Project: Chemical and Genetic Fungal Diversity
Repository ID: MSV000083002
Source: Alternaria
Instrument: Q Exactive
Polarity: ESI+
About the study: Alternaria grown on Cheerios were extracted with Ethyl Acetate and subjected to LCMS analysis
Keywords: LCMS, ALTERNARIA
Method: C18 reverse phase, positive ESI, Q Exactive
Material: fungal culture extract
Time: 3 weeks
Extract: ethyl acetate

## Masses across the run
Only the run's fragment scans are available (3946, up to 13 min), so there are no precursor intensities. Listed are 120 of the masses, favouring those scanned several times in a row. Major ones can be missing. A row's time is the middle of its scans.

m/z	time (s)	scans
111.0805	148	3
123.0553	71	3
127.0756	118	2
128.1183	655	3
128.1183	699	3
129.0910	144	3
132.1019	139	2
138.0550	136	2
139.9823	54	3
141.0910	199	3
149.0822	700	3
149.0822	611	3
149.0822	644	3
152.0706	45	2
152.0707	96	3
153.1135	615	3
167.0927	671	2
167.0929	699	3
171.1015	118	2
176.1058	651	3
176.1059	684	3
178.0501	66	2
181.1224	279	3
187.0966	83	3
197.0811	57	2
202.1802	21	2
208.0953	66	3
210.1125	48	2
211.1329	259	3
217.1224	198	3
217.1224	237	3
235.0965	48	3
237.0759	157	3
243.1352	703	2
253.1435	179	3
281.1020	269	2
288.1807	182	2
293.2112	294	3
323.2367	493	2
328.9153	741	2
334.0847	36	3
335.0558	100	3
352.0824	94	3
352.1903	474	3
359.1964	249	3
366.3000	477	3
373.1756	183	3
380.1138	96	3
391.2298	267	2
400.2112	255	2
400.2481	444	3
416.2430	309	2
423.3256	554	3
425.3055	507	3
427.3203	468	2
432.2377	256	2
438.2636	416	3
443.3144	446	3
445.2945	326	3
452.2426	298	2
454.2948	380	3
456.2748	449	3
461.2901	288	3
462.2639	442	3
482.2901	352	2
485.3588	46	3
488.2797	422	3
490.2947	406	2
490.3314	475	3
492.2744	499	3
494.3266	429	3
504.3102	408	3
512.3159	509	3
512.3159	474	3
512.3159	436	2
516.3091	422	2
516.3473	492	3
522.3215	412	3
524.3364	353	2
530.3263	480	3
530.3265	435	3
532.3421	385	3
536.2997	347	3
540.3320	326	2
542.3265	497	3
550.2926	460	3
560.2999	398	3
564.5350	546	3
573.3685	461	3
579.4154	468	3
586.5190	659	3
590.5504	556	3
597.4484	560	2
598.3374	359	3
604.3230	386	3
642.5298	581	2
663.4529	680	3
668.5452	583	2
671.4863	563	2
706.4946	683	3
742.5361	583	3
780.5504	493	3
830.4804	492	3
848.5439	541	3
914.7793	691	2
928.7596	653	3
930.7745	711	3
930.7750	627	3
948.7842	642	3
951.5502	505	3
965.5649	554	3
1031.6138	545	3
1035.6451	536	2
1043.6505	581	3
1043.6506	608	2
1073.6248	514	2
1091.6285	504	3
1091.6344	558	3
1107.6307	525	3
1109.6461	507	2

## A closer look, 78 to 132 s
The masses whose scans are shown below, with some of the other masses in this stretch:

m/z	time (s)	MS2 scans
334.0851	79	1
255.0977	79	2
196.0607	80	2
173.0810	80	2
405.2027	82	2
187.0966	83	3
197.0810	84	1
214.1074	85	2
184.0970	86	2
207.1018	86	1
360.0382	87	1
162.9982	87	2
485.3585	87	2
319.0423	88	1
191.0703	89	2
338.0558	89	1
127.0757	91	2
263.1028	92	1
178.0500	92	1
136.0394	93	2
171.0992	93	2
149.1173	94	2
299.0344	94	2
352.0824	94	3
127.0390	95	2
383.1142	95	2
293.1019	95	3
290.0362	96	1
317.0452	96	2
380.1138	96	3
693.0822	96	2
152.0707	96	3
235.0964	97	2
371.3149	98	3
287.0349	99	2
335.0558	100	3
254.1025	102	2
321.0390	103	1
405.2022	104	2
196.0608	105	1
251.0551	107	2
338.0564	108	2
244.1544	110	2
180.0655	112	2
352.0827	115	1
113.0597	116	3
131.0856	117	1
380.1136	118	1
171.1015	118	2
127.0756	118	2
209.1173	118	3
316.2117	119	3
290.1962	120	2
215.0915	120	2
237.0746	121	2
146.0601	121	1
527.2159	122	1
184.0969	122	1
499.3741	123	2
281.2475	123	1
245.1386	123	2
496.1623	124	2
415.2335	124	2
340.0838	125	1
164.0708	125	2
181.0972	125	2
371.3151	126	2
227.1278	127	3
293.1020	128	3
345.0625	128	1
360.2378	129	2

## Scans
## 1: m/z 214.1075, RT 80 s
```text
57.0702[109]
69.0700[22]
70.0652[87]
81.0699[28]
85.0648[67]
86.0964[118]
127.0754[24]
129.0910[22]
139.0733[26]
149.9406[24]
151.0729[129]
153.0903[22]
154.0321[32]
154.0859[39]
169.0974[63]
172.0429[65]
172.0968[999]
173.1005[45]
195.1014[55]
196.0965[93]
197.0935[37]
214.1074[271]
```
Composition C10H16NO4+; not identified further. Estimated probability 1.00.
Peaks:
m/z 214.1074 C10H16NO4+ precursor
m/z 196.0965 C10H14NO3+ (loss of H2O)
m/z 172.0968 C8H14NO3+ (loss of C2H2O)
m/z 86.0964 C5H12N+
m/z 85.0648 C5H9O+
m/z 70.0652 C4H8N+
m/z 57.0702 C4H9+

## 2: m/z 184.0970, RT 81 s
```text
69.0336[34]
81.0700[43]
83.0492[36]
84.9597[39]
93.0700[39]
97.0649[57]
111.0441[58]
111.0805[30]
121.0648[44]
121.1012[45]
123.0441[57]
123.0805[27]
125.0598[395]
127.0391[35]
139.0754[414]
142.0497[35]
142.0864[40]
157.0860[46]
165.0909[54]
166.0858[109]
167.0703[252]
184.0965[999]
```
Composition C9H14NO3+; not identified further. Estimated probability 1.00.
Peaks:
m/z 184.0965 C9H14NO3+ precursor
m/z 167.0703 C9H11O3+ (loss of NH3)
m/z 166.0858 C9H12NO2+ (loss of H2O)
m/z 157.0860 C8H13O3+ (loss of HCN)
m/z 142.0864 C7H12NO2+ (loss of C2H2O)
m/z 142.0497 C6H8NO3+ (loss of C3H6)
m/z 139.0754 C8H11O2+ (loss of CH3NO)
m/z 127.0391 C6H7O3+ (loss of C3H7N)
m/z 125.0598 C7H9O2+ (loss of C2H5NO)
m/z 123.0805 C8H11O+ (loss of CH3NO2)
m/z 123.0441 C7H7O2+ (loss of C2H7NO)
m/z 121.0648 C8H9O+ (loss of CH5NO2)
m/z 111.0805 C7H11O+ (loss of C2H3NO2)
m/z 111.0441 C6H7O2+ (loss of C3H7NO)
m/z 97.0649 C6H9O+ (loss of C3H5NO2)
m/z 93.0700 C7H9+ (loss of C2H5NO3)
m/z 83.0492 C5H7O+
m/z 81.0700 C6H9+
m/z 69.0336 C4H5O+

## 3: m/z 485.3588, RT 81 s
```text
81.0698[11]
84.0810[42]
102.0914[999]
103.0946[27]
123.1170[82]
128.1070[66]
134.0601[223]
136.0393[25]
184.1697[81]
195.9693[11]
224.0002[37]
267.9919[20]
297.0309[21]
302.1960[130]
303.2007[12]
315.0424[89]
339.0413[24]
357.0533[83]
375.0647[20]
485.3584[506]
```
[M+H]+ of C26H48N2O6; best candidate, uncertain: CC1(C)CC(OC(=O)CCC(=O)OC2CC(C)(C)N(CCO)C(C)(C)C2)CC(C)(C)N1CCO. Estimated probability 0.70.
Peaks:
m/z 485.3584 C26H49N2O6+ precursor
m/z 302.1960 C15H28NO5+
m/z 184.1697 C11H22NO+
m/z 134.0601 C8H8NO+
m/z 128.1070 C7H14NO+
m/z 123.1170 C9H15+
m/z 102.0914 C5H12NO+
m/z 84.0810 C5H10N+
Chance of each structure for C26H48N2O6 [M+H]+:
CC1(C)CC(OC(=O)CCC(=O)OC2CC(C)(C)N(CCO)C(C)(C)C2)CC(C)(C)N1CCO (0.70)
CCON1C(C)(C)CC(OC(=O)CCC(=O)OC2CC(C)(C)N(OCC)C(C)(C)C2)CC1(C)C (0.04)
not listed (0.26)

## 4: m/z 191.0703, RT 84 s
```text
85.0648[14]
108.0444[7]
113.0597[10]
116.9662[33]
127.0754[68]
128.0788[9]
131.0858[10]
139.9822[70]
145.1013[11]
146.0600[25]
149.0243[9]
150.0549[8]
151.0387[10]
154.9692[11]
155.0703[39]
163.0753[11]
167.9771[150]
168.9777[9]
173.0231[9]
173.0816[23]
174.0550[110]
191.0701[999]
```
Ion formula probably C11H11O3+. A better scan would help confirm this.

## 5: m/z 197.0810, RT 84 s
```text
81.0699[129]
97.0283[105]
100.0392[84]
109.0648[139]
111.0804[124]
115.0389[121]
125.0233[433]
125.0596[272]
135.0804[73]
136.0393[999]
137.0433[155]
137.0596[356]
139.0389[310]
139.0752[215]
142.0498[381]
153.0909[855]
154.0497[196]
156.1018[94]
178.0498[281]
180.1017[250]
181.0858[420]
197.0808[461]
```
Composition C10H13O4+; not identified further. Estimated probability 0.99.
Peaks:
m/z 197.0808 C10H13O4+ precursor
m/z 153.0909 C9H13O2+ (loss of CO2)
m/z 139.0752 C8H11O2+ (loss of C2H2O2)
m/z 139.0389 C7H7O3+ (loss of C3H6O)
m/z 137.0596 C8H9O2+ (loss of C2H4O2)
m/z 135.0804 C9H11O+ (loss of CH2O3)
m/z 125.0596 C7H9O2+ (loss of C3H4O2)
m/z 125.0233 C6H5O3+ (loss of C4H8O)
m/z 115.0389 C5H7O3+ (loss of C5H6O)
m/z 111.0804 C7H11O+ (loss of C3H2O3)
m/z 109.0648 C7H9O+ (loss of C3H4O3)
m/z 97.0283 C5H5O2+
m/z 81.0699 C6H9+

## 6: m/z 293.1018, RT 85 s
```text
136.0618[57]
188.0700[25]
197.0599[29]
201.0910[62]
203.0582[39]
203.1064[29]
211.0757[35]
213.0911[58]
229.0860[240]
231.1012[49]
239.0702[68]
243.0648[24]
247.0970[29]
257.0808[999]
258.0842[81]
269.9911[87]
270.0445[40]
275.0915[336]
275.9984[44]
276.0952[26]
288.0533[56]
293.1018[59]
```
Tentative: Altenuene (C15H16O6, [M+H]+), COc1cc(O)c2c(c1)C1=CC(O)C(O)CC1(C)OC2=O, or a close isomer.
Peaks:
m/z 293.1018 C15H17O6+ precursor
m/z 275.0915 C15H15O5+ (loss of H2O)
m/z 257.0808 C15H13O4+ (loss of 2 H2O)
m/z 247.0970 C14H15O4+ (loss of CH2O2)
m/z 239.0702 C15H11O3+ (loss of 3 H2O)
m/z 231.1012 C14H15O3+ (loss of CH2O3)
m/z 229.0860 C14H13O3+ (loss of CH2O2 + H2O)
m/z 213.0911 C14H13O2+ (loss of CH4O4)
m/z 211.0757 C14H11O2+
m/z 203.1064 C13H15O2+ (loss of C2H2O4)
m/z 201.0910 C13H13O2+ (loss of C2H4O4)
m/z 197.0599 C13H9O2+

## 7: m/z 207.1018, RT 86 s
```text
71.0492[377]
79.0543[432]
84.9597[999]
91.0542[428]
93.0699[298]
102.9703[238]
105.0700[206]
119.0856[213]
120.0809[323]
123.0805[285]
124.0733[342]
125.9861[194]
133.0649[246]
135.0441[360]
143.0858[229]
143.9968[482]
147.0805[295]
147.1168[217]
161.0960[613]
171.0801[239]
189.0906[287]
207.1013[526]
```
Losses from the precursor: H2O to 189.0906, 2 H2O to 171.0801, CH2O2 to 161.0960, C2H4O2 to 147.0805. Small ions: 143.0858 C11H11+, 123.0805 C8H11O+, 119.0856 C9H11+, 105.0700 C8H9+, 93.0699 C7H9+, 91.0542 C7H7+, 79.0543 C6H7+, 71.0492 C4H7O+. Often a marker: 91.0542 (benzyl or tropylium); isomers are possible.

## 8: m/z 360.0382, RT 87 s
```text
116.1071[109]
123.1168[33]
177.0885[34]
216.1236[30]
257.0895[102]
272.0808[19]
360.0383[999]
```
Small ions: 123.1168 C9H15+, 116.1071 C6H14NO+.

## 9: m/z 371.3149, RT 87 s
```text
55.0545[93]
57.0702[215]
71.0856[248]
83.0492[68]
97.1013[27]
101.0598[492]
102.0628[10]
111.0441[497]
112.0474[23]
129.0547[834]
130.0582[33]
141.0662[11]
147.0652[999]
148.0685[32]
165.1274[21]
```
Level 2: Di(2-ethylhexyl) adipate | C22H42O4 | [M+H]+ | CCCCC(CC)COC(=O)CCCCC(=O)OCC(CC)CCCC. (Fatty Acyls).
Peaks:
m/z 147.0652 C6H11O4+
m/z 129.0547 C6H9O3+
m/z 111.0441 C6H7O2+
m/z 101.0598 C5H9O2+
m/z 83.0492 C5H7O+
m/z 71.0856 C5H11+
m/z 57.0702 C4H9+
m/z 55.0545 C4H7+

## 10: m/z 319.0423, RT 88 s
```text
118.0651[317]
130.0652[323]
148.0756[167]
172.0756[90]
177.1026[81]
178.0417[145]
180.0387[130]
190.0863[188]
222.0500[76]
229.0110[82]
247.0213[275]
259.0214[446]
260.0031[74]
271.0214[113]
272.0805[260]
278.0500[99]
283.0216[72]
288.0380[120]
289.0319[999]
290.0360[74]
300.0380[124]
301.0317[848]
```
Reads as metal adduct ion. Estimated probability 0.62.

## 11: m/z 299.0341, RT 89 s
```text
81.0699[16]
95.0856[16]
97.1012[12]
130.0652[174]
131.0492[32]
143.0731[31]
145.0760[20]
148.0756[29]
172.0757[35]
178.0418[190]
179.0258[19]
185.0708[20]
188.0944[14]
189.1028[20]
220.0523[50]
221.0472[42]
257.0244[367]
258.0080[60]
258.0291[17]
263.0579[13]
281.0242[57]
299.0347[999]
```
Ion C13H13Cl2N2O2+, likely [M+H]+ of C13H12Cl2N2O2; structure open. Estimated probability 0.85.
Peaks:
m/z 299.0347 C13H13Cl2N2O2+ precursor
m/z 281.0242 C13H11Cl2N2O+ (loss of H2O)
m/z 258.0080 C11H10Cl2NO2+ (loss of C2H3N)
m/z 257.0244 C11H11Cl2N2O+ (loss of C2H2O)
m/z 221.0472 C11H10ClN2O+ (loss of C2H3ClO)
m/z 220.0523 C12H11ClNO+ (loss of CH2ClNO)
m/z 189.1028 C11H13N2O+
m/z 185.0708 C11H9N2O+
m/z 179.0258 C10H8ClO+
m/z 178.0418 C10H9ClN+
m/z 172.0757 C11H10NO+
m/z 148.0756 C9H10NO+
m/z 145.0760 C9H9N2+
m/z 131.0492 C9H7O+
m/z 130.0652 C9H8N+
m/z 95.0856 C7H11+
m/z 81.0699 C6H9+

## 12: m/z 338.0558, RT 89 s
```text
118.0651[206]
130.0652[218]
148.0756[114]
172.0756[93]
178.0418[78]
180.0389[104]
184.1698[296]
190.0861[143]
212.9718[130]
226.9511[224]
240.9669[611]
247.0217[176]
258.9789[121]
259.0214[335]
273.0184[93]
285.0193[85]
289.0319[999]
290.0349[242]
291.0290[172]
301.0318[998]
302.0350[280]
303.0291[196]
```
Reads as inorganic or metal-containing ion. A better scan would help confirm this. Estimated probability 0.78.

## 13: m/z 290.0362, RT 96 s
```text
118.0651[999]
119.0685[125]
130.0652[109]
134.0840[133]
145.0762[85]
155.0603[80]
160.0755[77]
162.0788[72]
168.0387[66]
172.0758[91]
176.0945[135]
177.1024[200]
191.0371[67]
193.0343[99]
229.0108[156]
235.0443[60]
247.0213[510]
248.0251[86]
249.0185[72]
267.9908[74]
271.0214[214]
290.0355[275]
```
[M+H]+ of C10H12ClN3O3S; best candidate, uncertain: Quinethazone, CCC1NC(=O)c2cc(S(N)(=O)=O)c(Cl)cc2N1. Estimated probability 0.58. Class: Diazanaphthalenes.
Peaks:
m/z 290.0355 C10H13ClN3O3S+ precursor
m/z 191.0371 C10H8ClN2+
m/z 177.1024 C10H13N2O+
m/z 176.0945 C10H12N2O+•
m/z 155.0603 C10H7N2+
m/z 145.0762 C9H9N2+
m/z 134.0840 C8H10N2+•
m/z 130.0652 C9H8N+
m/z 118.0651 C8H8N+
Chance of each structure for C10H12ClN3O3S [M+H]+:
Quinethazone, CCC1NC(=O)c2cc(S(N)(=O)=O)c(Cl)cc2N1 (0.58)
not listed (0.42)

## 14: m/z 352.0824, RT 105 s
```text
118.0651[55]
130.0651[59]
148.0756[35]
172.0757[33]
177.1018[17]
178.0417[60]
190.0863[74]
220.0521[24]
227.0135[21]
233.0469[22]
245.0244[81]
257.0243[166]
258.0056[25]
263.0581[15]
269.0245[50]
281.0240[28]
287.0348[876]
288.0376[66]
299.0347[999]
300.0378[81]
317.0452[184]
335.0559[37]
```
[M+NH4]+ of C13H16Cl2N2O4; best candidate, uncertain: CC(=O)Nc1ccc(C(O)C(CO)NC(=O)C(Cl)Cl)cc1. Estimated probability 0.67. Class: Benzene and substituted derivatives.
Peaks:
m/z 317.0452 C13H15Cl2N2O3+ (loss of H2O + NH3)
m/z 299.0347 C13H13Cl2N2O2+ (loss of 2 H2O + NH3)
m/z 287.0348 C12H13Cl2N2O2+
m/z 269.0245 C12H11Cl2N2O+
m/z 257.0243 C11H11Cl2N2O+
m/z 245.0244 C10H11Cl2N2O+
m/z 190.0863 C11H12NO2+
m/z 178.0417 C10H9ClN+
m/z 130.0651 C9H8N+
m/z 118.0651 C8H8N+
Chance of each structure for C13H16Cl2N2O4 [M+NH4]+:
CC(=O)Nc1ccc(C(O)C(CO)NC(=O)C(Cl)Cl)cc1 (0.67)
CC(=O)Nc1cccc(C(O)C(CO)NC(=O)C(Cl)Cl)c1 (in silico) (0.03)
not listed (0.30)

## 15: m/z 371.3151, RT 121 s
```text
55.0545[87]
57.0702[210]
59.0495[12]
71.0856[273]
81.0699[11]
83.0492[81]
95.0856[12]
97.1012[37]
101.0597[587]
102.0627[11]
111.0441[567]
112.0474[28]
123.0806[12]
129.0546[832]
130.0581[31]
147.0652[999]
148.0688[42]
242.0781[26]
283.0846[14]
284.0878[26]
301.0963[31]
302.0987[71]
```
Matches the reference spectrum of Di(2-ethylhexyl) adipate. Formula C22H42O4, ion [M+H]+, structure CCCCC(CC)COC(=O)CCCCC(=O)OCC(CC)CCCC. Compound class: Lipids and lipid-like molecules > Fatty Acyls.
Peaks:
m/z 147.0652 C6H11O4+
m/z 129.0546 C6H9O3+
m/z 111.0441 C6H7O2+
m/z 101.0597 C5H9O2+
m/z 83.0492 C5H7O+
m/z 71.0856 C5H11+
m/z 57.0702 C4H9+
m/z 55.0545 C4H7+

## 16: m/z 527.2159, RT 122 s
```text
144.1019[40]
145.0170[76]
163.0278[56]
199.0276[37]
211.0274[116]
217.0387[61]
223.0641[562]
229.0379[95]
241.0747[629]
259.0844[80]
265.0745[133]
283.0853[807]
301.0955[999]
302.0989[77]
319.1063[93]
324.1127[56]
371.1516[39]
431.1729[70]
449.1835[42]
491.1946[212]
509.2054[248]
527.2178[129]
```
Formula C24H27FN8O5 ([M+H]+), rings plus double bonds: 15. No structure assigned.
Peaks:
m/z 527.2178 C24H28FN8O5+ precursor
m/z 509.2054 C24H26FN8O4+ (loss of H2O)
m/z 491.1946 C24H24FN8O3+ (loss of 2 H2O)
m/z 324.1127 C21H14N3O+
m/z 319.1063 C12H12FN8O2+
m/z 283.0853 C12H8FN8+
m/z 265.0745 C13H12FNO4+•
m/z 241.0747 C11H12FNO4+•
m/z 223.0641 C11H10FNO3+•
m/z 144.1019 C7H14NO2+

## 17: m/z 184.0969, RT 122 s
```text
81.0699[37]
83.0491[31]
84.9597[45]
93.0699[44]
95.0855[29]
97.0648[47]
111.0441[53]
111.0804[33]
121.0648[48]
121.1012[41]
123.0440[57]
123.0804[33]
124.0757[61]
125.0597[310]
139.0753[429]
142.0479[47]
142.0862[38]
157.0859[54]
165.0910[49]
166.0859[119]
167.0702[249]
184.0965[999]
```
Ion C9H14NO3+, likely [M+H]+ of C9H13NO3; structure open. Estimated probability 0.93.
Peaks:
m/z 184.0965 C9H14NO3+ precursor
m/z 167.0702 C9H11O3+ (loss of NH3)
m/z 166.0859 C9H12NO2+ (loss of H2O)
m/z 157.0859 C8H13O3+ (loss of HCN)
m/z 142.0862 C7H12NO2+ (loss of C2H2O)
m/z 139.0753 C8H11O2+ (loss of CH3NO)
m/z 125.0597 C7H9O2+ (loss of C2H5NO)
m/z 124.0757 C7H10NO+ (loss of C2H4O2)
m/z 123.0804 C8H11O+ (loss of CH3NO2)
m/z 123.0440 C7H7O2+ (loss of C2H7NO)
m/z 121.0648 C8H9O+ (loss of CH5NO2)
m/z 111.0804 C7H11O+ (loss of C2H3NO2)
m/z 111.0441 C6H7O2+ (loss of C3H7NO)
m/z 97.0648 C6H9O+ (loss of C3H5NO2)
m/z 95.0855 C7H11+ (loss of C2H3NO3)
m/z 93.0699 C7H9+ (loss of C2H5NO3)
m/z 83.0491 C5H7O+
m/z 81.0699 C6H9+
Chance of each structure for C9H13NO3 [M+H]+:
3-Aipta, CC(=O)C1=C(O)C(C(C)C)NC1=O (0.20)
not listed (0.80)

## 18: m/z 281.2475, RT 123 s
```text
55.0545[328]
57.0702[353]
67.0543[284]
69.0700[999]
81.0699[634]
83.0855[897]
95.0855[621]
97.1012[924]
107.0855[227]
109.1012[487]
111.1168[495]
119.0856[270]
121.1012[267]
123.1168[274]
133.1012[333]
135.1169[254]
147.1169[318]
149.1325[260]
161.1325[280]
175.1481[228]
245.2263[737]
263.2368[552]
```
Composition C18H33O2+; not identified further. Estimated probability 1.00. Class: Fatty Acyls.
Peaks:
m/z 263.2368 C18H31O+ (loss of H2O)
m/z 245.2263 C18H29+ (loss of 2 H2O)
m/z 149.1325 C11H17+
m/z 123.1168 C9H15+
m/z 119.0856 C9H11+
m/z 111.1168 C8H15+
m/z 109.1012 C8H13+
m/z 107.0855 C8H11+
m/z 97.1012 C7H13+
m/z 95.0855 C7H11+
m/z 83.0855 C6H11+
m/z 81.0699 C6H9+
m/z 69.0700 C5H9+
m/z 67.0543 C5H7+
m/z 57.0702 C4H9+
m/z 55.0545 C4H7+

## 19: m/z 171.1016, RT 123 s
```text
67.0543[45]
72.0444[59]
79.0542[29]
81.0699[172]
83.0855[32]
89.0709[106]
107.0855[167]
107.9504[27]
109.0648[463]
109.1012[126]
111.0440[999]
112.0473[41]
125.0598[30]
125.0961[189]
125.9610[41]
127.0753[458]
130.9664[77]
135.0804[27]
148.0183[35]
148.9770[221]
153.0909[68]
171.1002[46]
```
Composition C9H15O3+; not identified further. Estimated probability 1.00.
Peaks:
m/z 171.1002 C9H15O3+ precursor
m/z 153.0909 C9H13O2+ (loss of H2O)
m/z 127.0753 C7H11O2+ (loss of C2H4O)
m/z 125.0961 C8H13O+ (loss of CH2O2)
m/z 111.0440 C6H7O2+ (loss of C3H8O)
m/z 109.1012 C8H13+ (loss of CH2O3)
m/z 109.0648 C7H9O+ (loss of C2H6O2)
m/z 107.0855 C8H11+ (loss of CH2O2 + H2O)
m/z 81.0699 C6H9+ (loss of C3H6O3)
m/z 67.0543 C5H7+

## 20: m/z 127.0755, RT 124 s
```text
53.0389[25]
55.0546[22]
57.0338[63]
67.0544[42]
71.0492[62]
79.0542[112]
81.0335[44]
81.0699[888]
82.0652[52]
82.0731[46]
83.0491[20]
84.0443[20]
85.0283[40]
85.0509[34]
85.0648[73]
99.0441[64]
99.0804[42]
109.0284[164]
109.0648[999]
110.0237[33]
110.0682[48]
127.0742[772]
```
Composition C7H11O2+; not identified further. Estimated probability 1.00.
Peaks:
m/z 127.0742 C7H11O2+ precursor
m/z 109.0648 C7H9O+ (loss of H2O)
m/z 99.0804 C6H11O+ (loss of CO)
m/z 99.0441 C5H7O2+ (loss of C2H4)
m/z 85.0648 C5H9O+ (loss of C2H2O)
m/z 85.0283 C4H5O2+ (loss of C3H6)
m/z 81.0699 C6H9+ (loss of CH2O2)
m/z 81.0335 C5H5O+ (loss of C2H6O)
m/z 79.0542 C6H7+ (loss of CH4O2)
m/z 71.0492 C4H7O+ (loss of C3H4O)
m/z 67.0544 C5H7+ (loss of C2H4O2)
m/z 57.0338 C3H5O+ (loss of C4H6O)

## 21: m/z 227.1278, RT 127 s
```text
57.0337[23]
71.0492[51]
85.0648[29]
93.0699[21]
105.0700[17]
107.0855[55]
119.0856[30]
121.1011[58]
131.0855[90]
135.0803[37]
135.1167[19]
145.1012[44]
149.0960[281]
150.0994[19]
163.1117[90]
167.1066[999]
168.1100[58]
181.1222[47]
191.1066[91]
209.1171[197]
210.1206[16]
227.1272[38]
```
Composition C12H19O4+; not identified further. Estimated probability 1.00.
Peaks:
m/z 227.1272 C12H19O4+ precursor
m/z 209.1171 C12H17O3+ (loss of H2O)
m/z 191.1066 C12H15O2+ (loss of 2 H2O)
m/z 181.1222 C11H17O2+ (loss of CH2O2)
m/z 167.1066 C10H15O2+ (loss of C2H4O2)
m/z 163.1117 C11H15O+ (loss of CH2O2 + H2O)
m/z 149.0960 C10H13O+ (loss of C2H6O3)
m/z 145.1012 C11H13+
m/z 131.0855 C10H11+
m/z 107.0855 C8H11+
m/z 71.0492 C4H7O+

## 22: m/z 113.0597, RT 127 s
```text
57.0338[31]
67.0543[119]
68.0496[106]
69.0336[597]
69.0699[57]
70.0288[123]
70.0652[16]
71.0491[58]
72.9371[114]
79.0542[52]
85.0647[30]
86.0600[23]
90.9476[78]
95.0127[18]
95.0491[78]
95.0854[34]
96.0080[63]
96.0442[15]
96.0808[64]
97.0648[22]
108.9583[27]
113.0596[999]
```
Composition C6H9O2+; not identified further. Estimated probability 1.00.
Peaks:
m/z 113.0596 C6H9O2+ precursor
m/z 95.0491 C6H7O+ (loss of H2O)
m/z 85.0647 C5H9O+ (loss of CO)
m/z 71.0491 C4H7O+ (loss of C2H2O)
m/z 69.0699 C5H9+ (loss of CO2)
m/z 69.0336 C4H5O+ (loss of C2H4O)
m/z 67.0543 C5H7+ (loss of CH2O2)
m/z 57.0338 C3H5O+ (loss of C3H4O)
Chance of each structure for C6H10O3 [M+H-H2O]+:
(Hydroxyethyl)methacrylate, C=C(C)C(=O)OCCO (0.14)
not listed (0.86)

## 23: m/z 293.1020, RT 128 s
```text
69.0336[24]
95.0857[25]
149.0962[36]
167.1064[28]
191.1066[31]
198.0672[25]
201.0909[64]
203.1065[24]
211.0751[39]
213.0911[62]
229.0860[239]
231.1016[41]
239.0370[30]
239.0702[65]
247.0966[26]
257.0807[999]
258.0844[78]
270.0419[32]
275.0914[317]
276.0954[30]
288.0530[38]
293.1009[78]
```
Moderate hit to Altenuene, COc1cc(O)c2c(c1)C1=CC(O)C(O)CC1(C)OC2=O; C15H16O6 as [M+H]+. The formula is firmer than the structure. Belongs to Organoheterocyclic compounds > Benzopyrans.
Peaks:
m/z 293.1009 C15H17O6+ precursor
m/z 275.0914 C15H15O5+ (loss of H2O)
m/z 257.0807 C15H13O4+ (loss of 2 H2O)
m/z 247.0966 C14H15O4+ (loss of CH2O2)
m/z 239.0702 C15H11O3+ (loss of 3 H2O)
m/z 231.1016 C14H15O3+ (loss of CH2O3)
m/z 229.0860 C14H13O3+ (loss of CH2O2 + H2O)
m/z 213.0911 C14H13O2+ (loss of CH4O4)
m/z 211.0751 C14H11O2+
m/z 203.1065 C13H15O2+ (loss of C2H2O4)
m/z 201.0909 C13H13O2+ (loss of C2H4O4)
m/z 191.1066 C12H15O2+

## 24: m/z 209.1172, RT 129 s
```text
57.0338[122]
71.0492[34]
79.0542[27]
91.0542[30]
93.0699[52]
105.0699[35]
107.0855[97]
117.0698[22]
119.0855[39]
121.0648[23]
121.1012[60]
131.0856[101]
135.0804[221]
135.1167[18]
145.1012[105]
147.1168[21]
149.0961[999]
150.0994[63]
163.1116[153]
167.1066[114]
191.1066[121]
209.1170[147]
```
Composition C12H17O3+; not identified further. Estimated probability 1.00.
Peaks:
m/z 209.1170 C12H17O3+ precursor
m/z 191.1066 C12H15O2+ (loss of H2O)
m/z 167.1066 C10H15O2+ (loss of C2H2O)
m/z 163.1116 C11H15O+ (loss of CH2O2)
m/z 149.0961 C10H13O+ (loss of C2H4O2)
m/z 145.1012 C11H13+ (loss of CH2O2 + H2O)
m/z 135.0804 C9H11O+ (loss of C3H6O2)
m/z 131.0856 C10H11+ (loss of C2H6O3)
m/z 107.0855 C8H11+
m/z 93.0699 C7H9+
m/z 57.0338 C3H5O+

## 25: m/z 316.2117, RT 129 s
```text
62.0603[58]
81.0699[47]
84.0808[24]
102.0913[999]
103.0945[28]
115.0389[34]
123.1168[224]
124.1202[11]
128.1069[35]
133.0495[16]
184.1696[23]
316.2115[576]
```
Ion C16H30NO5+, likely [M+H]+ of C16H29NO5; structure open. Estimated probability 0.92.
Peaks:
m/z 316.2115 C16H30NO5+ precursor
m/z 123.1168 C9H15+
m/z 102.0913 C5H12NO+
m/z 81.0699 C6H9+
m/z 62.0603 C2H8NO+
Chance of each structure for C16H29NO5 [M+H]+:
COC(=O)CCC(=O)OCCN1C(C)(C)CC(O)CC1(C)C (0.11)
CC1(C)CC(OC(=O)CCCC(=O)O)CC(C)(C)N1CCO (in silico) (0.03)
COC(=O)CCC(=O)OC1CC(C)(C)N(CCO)C(C)(C)C1 (in silico) (0.03)
not listed (0.83)

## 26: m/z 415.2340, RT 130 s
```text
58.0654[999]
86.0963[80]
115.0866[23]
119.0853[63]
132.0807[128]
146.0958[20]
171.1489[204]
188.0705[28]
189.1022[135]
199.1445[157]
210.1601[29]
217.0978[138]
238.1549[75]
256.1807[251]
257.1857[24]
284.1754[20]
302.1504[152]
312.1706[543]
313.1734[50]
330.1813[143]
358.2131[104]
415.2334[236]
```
Neutral formula C22H30N4O4 ([M+H]+); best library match Tentoxin, SMILES CC(C)CC1NC(=O)C(C)N(C)C(=O)CNC(=O)C(=Cc2ccccc2)N(C)C1=O. Isomers are not excluded. Compound class: Carboxylic acids and derivatives.
Peaks:
m/z 415.2334 C22H31N4O4+ precursor
m/z 358.2131 C20H28N3O3+ (loss of C2H3NO)
m/z 330.1813 C18H24N3O3+ (loss of C4H7NO)
m/z 312.1706 C18H22N3O2+
m/z 302.1504 C16H20N3O3+
m/z 284.1754 C17H22N3O+
m/z 256.1807 C16H22N3+
m/z 238.1549 C12H20N3O2+
m/z 217.0978 C12H13N2O2+
m/z 210.1601 C11H20N3O+
m/z 199.1445 C10H19N2O2+
m/z 189.1022 C11H13N2O+
m/z 188.0705 C11H10NO2+
m/z 171.1489 C9H19N2O+
m/z 146.0958 C10H12N+
m/z 132.0807 C9H10N+
m/z 115.0866 C5H11N2O+
m/z 86.0963 C5H12N+
m/z 58.0654 C3H8N+

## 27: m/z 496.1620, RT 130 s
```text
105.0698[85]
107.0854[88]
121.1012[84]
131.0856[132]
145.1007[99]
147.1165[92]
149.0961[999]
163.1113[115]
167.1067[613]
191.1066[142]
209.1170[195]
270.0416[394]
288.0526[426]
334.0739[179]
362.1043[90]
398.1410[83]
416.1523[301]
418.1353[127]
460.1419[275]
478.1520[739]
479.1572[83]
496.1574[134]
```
Losses from the precursor: H2O to 478.1520, 2 H2O to 460.1419. Small ions: 163.1113 C11H15O+, 149.0961 C10H13O+, 145.1007 C11H13+, 131.0856 C10H11+, 107.0854 C8H11+, 105.0698 C8H9+.

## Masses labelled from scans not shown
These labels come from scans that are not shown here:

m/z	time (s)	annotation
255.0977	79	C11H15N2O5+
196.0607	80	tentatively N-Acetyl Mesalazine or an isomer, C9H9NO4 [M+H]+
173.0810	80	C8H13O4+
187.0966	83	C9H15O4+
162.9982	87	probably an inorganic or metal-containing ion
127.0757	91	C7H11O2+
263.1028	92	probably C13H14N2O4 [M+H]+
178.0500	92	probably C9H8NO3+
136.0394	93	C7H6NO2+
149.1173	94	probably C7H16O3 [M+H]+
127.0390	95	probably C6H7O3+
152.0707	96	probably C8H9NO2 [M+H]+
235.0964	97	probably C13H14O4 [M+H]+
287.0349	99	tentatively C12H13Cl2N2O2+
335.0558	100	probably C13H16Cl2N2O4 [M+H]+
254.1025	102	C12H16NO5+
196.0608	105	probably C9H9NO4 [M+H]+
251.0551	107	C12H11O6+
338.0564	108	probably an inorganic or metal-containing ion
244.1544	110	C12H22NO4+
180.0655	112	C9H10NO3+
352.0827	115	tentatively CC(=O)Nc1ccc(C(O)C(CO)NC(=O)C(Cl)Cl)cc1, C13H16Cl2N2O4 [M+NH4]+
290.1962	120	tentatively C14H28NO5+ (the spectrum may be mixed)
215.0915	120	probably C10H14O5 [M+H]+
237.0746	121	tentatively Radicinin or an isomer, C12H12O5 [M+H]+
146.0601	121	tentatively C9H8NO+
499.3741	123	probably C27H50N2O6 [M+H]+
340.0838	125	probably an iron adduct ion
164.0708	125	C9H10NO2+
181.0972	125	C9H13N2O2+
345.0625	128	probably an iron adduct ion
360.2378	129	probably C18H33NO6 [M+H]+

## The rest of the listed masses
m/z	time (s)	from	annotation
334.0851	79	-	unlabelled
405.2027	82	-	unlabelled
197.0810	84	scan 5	C10H13O4+
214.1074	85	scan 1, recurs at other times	C10H16NO4+ (perhaps background, or a peak's tail)
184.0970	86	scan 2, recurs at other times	C9H14NO3+ (perhaps background, or a peak's tail)
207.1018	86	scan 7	unlabelled
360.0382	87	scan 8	unlabelled
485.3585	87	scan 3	tentatively CC1(C)CC(OC(=O)CCC(=O)OC2CC(C)(C)N(CCO)C(C)(C)C2)CC(C)(C)N1CCO, C26H48N2O6 [M+H]+, usually a lab contaminant
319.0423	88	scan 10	probably a metal adduct ion
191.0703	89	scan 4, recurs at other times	tentatively C11H11O3+ (perhaps background, or a peak's tail)
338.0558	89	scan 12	probably an inorganic or metal-containing ion
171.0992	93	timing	probably [M+Na]+ of the molecule that gives 149.1173 (C7H16O3)
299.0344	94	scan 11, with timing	probably [M+H-2H2O]+ of the molecule that gives 352.0824 (tentatively CC(=O)Nc1ccc(C(O)C(CO)NC(=O)C(Cl)Cl)cc1)
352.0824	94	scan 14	tentatively CC(=O)Nc1ccc(C(O)C(CO)NC(=O)C(Cl)Cl)cc1, C13H16Cl2N2O4 [M+NH4]+
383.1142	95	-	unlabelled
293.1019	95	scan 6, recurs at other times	tentatively Altenuene or an isomer, C15H16O6 [M+H]+ (perhaps background, or a peak's tail)
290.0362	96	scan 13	tentatively Quinethazone, C10H12ClN3O3S [M+H]+
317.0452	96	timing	probably [M+H-H2O]+ of the molecule that gives 352.0824 (tentatively CC(=O)Nc1ccc(C(O)C(CO)NC(=O)C(Cl)Cl)cc1)
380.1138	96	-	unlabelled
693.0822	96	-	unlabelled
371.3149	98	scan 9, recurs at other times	putatively Di(2-ethylhexyl) adipate, C22H42O4 [M+H]+, usually a lab contaminant (perhaps background, or a peak's tail)
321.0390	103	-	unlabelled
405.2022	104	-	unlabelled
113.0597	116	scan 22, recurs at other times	C6H9O2+ (perhaps background, or a peak's tail)
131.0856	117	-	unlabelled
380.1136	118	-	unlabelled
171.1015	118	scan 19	C9H15O3+
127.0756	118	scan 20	C7H11O2+
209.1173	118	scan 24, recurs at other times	C12H17O3+ (perhaps background, or a peak's tail)
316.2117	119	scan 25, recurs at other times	probably C16H29NO5 [M+H]+ (perhaps background, or a peak's tail)
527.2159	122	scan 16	probably C24H27FN8O5 [M+H]+
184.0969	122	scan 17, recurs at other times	probably C9H13NO3 [M+H]+ (perhaps background, or a peak's tail)
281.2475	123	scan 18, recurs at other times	C18H33O2+ (perhaps background, or a peak's tail)
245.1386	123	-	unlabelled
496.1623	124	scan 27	unlabelled
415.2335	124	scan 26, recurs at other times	putatively Tentoxin or an isomer, C22H30N4O4 [M+H]+ (perhaps background, or a peak's tail)
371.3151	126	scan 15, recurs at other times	putatively Di(2-ethylhexyl) adipate, C22H42O4 [M+H]+, usually a lab contaminant (perhaps background, or a peak's tail)
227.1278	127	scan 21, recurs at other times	C12H19O4+ (perhaps background, or a peak's tail)
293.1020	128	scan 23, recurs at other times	tentatively Altenuene or an isomer, C15H16O6 [M+H]+ (perhaps background, or a peak's tail)

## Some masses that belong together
- At 94 s, 2 masses probably come from one molecule, C7H16O3: 149.1173 [M+H]+ and 171.0992 [M+Na]+.
- At 94 s, 3 masses probably come from one molecule, tentatively CC(=O)Nc1ccc(C(O)C(CO)NC(=O)C(Cl)Cl)cc1 (C13H16Cl2N2O4): 352.0824 [M+NH4]+, 317.0452 [M+H-H2O]+ and 299.0344 [M+H-2H2O]+.